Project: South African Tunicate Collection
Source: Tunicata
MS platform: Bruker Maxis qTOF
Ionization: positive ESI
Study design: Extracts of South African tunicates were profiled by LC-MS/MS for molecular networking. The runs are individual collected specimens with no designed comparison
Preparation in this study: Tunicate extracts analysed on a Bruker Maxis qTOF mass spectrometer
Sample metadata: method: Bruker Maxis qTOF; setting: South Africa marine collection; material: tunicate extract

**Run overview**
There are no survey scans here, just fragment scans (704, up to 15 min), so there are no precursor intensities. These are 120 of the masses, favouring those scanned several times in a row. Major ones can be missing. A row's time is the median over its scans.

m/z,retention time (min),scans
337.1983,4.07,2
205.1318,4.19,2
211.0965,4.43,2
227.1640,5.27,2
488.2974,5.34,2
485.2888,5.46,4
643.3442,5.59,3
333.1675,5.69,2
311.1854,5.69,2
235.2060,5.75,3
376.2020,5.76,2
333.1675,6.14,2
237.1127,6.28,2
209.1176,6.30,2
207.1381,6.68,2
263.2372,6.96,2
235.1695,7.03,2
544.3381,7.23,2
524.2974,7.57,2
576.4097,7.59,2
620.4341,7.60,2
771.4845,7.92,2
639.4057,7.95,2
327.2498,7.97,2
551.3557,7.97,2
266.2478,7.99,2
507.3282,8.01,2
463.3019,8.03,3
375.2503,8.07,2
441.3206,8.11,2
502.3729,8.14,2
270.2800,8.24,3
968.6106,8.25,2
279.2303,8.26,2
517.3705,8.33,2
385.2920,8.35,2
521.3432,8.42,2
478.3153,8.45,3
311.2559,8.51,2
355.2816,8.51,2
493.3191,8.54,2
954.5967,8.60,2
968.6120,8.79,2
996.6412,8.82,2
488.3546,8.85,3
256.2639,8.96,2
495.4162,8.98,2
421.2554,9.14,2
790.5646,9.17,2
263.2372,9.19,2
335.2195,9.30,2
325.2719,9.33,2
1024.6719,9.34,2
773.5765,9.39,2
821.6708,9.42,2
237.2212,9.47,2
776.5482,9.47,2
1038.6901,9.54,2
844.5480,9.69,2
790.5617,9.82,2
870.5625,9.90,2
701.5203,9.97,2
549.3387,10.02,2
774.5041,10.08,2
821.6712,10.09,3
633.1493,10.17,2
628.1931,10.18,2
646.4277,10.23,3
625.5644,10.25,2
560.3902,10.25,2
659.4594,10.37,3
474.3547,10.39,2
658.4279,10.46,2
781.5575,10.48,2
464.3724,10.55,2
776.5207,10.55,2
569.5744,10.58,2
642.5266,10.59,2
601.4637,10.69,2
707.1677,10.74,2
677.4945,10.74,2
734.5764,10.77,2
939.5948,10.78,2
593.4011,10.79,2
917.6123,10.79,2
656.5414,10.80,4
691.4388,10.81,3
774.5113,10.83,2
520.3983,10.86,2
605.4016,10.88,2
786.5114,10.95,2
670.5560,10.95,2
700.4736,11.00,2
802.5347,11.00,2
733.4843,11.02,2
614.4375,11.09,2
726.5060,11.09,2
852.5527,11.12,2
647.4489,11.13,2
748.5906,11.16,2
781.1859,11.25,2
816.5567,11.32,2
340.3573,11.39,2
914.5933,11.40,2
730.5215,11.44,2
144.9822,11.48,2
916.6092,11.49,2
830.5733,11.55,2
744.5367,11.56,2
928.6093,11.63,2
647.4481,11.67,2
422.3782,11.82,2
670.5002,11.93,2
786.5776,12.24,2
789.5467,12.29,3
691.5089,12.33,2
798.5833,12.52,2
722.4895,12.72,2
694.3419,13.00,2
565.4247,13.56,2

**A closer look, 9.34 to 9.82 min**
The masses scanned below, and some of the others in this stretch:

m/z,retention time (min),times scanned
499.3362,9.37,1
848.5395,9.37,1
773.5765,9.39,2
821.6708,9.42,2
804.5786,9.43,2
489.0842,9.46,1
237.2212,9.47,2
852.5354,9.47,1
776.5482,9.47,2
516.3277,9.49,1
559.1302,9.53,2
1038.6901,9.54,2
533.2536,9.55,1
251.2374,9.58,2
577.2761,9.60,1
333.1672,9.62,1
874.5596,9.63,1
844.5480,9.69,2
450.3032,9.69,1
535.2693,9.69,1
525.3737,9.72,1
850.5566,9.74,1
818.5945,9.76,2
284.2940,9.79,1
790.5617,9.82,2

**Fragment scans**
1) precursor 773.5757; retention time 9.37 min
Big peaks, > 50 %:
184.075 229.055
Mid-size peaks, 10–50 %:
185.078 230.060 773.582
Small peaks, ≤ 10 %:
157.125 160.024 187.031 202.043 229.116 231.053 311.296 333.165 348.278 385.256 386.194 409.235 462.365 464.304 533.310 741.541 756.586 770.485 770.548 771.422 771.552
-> Tentative composition C42H82N2O8P+. This scan alone may not settle the call. Much of the strong signal is not assigned to this ion.

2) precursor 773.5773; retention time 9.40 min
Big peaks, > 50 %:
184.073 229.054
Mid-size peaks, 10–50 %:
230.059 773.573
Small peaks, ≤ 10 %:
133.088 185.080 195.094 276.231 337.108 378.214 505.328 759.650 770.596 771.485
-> A weak lead: PC 34:3, C42H78NO8P, [M+NH4]+.
Annotated peaks:
- 184.073 = C5H15NO4P+
- 276.231 = C18H30NO+
- 505.328 = C26H50O7P+
- 773.573 = C42H82N2O8P+ (precursor)

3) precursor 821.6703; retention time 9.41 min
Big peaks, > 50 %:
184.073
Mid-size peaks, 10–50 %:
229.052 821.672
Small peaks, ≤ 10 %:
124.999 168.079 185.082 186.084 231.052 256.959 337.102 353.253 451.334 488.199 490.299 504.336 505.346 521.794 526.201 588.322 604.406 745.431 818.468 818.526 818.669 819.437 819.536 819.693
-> Tentative composition C45H94N2O8P+.
Annotated peaks:
- 168.079 = C5H15NO3P+
- 184.073 = C5H15NO4P+
- 185.082 = C9H13O4+
- 821.672 = C45H94N2O8P+ (precursor)

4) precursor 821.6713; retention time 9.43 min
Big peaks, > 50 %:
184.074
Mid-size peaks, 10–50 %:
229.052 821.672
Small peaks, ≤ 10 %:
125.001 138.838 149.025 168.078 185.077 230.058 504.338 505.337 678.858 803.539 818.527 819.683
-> Tentative composition C45H94N2O8P+.
Annotated peaks:
- 125.001 = C2H6O4P+
- 168.078 = C5H15NO3P+
- 184.074 = C5H15NO4P+
- 821.672 = C45H94N2O8P+ (precursor)

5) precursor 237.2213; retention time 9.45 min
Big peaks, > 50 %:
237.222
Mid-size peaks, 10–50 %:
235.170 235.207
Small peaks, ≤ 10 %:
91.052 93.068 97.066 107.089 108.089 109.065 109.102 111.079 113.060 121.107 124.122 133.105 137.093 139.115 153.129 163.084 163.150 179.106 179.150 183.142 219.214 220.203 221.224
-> The ion is C16H29O+.

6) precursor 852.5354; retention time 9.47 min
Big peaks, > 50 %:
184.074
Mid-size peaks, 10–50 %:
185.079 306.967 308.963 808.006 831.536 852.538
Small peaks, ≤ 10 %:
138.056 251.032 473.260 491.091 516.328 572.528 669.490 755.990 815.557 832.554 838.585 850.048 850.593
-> A weak lead: PC 38:7;O3, C46H78NO11P, [M+H]+.
Annotated peaks:
- 138.056 = C7H8NO2+
- 184.074 = C5H15NO4P+
- 251.032 = C8H12O7P+
- 308.963 = C8H6O11P+
- 572.528 = C34H70NO5+
- 852.538 = C46H79NO11P+ (precursor)

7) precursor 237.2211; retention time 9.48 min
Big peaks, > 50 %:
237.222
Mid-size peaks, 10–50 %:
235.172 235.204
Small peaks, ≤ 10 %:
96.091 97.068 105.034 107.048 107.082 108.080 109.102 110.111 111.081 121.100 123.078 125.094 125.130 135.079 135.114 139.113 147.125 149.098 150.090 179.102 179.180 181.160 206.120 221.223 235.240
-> Tentative composition C16H29O+.

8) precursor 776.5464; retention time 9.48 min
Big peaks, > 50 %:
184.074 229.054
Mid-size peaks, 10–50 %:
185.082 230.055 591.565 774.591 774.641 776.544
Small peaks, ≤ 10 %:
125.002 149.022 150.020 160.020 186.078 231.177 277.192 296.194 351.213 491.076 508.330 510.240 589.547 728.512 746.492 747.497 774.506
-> Tentative composition C41H79NO10P+.

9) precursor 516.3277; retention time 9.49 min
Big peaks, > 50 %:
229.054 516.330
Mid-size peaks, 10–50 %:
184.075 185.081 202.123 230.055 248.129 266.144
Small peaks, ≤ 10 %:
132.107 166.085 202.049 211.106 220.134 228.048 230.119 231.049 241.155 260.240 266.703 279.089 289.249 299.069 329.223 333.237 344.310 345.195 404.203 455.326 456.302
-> Tentative composition C28H47NNaO6+. This scan alone may not settle the call.

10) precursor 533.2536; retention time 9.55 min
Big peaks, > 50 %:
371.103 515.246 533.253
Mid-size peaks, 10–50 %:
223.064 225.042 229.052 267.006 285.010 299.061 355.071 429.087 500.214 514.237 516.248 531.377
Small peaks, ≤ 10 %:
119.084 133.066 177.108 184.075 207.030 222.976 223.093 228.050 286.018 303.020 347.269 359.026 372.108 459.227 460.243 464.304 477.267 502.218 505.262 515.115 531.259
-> Precursor loses H2O to 515.246, CO to 505.262.

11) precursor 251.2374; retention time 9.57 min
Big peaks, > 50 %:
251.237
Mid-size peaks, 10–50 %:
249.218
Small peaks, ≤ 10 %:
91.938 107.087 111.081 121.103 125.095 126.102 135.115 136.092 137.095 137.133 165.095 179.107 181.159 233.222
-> Tentative composition C17H31O+.

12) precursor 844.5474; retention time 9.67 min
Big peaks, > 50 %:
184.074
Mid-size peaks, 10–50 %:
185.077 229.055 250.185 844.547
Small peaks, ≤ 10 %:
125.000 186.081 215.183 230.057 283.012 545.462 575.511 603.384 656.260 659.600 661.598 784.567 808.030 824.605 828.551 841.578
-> C48H79NO9P+; most likely C48H78NO9P as [M+H]+. No structure assigned.
Annotated peaks:
- 125.000 = C2H6O4P+
- 184.074 = C5H15NO4P+
- 230.057 = C9H13NO4P+
- 603.384 = C35H56O6P+
- 661.598 = C46H77O2+
- 844.547 = C48H79NO9P+ (precursor)

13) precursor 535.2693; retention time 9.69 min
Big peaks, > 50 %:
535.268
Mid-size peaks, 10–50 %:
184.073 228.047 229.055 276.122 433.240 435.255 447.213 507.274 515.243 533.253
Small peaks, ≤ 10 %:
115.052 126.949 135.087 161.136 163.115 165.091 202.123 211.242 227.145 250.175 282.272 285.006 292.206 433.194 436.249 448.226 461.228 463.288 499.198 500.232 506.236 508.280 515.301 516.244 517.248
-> Precursor loses CO to 507.274, H2O + NH3 to 500.232.

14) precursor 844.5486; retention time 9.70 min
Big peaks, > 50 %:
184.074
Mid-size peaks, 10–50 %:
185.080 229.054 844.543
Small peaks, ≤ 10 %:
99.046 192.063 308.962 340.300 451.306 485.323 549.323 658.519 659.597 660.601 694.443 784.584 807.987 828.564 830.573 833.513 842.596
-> C48H79NO9P+; most likely C48H78NO9P as [M+H]+. No structure assigned.
Annotated peaks:
- 184.074 = C5H15NO4P+
- 340.300 = C24H38N+
- 451.306 = C26H43O6+
- 844.543 = C48H79NO9P+ (precursor)

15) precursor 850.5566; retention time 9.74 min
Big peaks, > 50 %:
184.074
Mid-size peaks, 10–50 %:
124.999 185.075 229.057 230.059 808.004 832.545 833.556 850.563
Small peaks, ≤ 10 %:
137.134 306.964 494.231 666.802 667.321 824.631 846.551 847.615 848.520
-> Probably PS 41:6, C47H80NO10P, as [M+H]+.
Annotated peaks:
- 124.999 = C2H6O4P+
- 137.134 = C10H17+
- 184.074 = C5H15NO4P+
- 494.231 = C25H37NO7P+
- 832.545 = C47H79NO9P+ (H2O lost)
- 850.563 = C47H81NO10P+ (precursor)

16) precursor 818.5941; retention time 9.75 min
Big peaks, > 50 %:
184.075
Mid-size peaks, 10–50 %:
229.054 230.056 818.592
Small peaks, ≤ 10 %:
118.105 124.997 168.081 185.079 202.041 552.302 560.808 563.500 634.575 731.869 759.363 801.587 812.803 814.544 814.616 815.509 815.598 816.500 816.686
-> Tentative composition C44H85NO10P+.
Annotated peaks:
- 168.081 = C12H10N+
- 818.592 = C44H85NO10P+ (precursor)

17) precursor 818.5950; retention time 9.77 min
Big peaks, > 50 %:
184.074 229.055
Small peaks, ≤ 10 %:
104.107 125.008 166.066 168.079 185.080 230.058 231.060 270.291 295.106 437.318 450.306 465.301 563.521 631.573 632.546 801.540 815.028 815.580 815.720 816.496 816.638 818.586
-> Probably PC 36:2;O2, C44H84NO10P, as [M+H]+. This scan alone may not settle the call.
Annotated peaks:
- 104.107 = C5H14NO+
- 166.066 = C12H8N+
- 168.079 = C5H15NO3P+
- 184.074 = C5H15NO4P+
- 818.586 = C44H85NO10P+ (precursor)

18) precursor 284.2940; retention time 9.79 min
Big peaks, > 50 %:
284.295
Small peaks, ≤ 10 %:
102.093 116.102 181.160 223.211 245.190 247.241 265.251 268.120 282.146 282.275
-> Tentative composition C18H38NO+.

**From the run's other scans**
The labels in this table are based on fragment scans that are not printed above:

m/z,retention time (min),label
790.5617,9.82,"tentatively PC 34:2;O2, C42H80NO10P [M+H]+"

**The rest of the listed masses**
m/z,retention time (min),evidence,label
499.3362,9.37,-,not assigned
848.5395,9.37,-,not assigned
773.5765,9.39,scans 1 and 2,"tentatively PC 34:3, C42H78NO8P [M+NH4]+"
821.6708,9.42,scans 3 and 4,tentatively C45H94N2O8P+
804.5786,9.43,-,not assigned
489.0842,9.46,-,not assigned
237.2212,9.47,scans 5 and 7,probably C16H29O+
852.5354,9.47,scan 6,"tentatively PC 38:7;O3, C46H78NO11P [M+H]+"
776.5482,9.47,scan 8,tentatively C41H79NO10P+
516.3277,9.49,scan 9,tentatively C28H47NNaO6+
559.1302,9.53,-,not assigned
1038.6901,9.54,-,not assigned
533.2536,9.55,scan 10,not assigned
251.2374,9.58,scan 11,tentatively C17H31O+
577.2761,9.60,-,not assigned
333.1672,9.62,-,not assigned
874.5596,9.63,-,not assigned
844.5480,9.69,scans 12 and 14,probably C48H78NO9P [M+H]+
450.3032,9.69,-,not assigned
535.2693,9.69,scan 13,not assigned
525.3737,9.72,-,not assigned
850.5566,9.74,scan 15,"likely PS 41:6, C47H80NO10P [M+H]+"
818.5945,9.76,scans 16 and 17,"likely PC 36:2;O2, C44H84NO10P [M+H]+"
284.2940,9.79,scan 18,tentatively C18H38NO+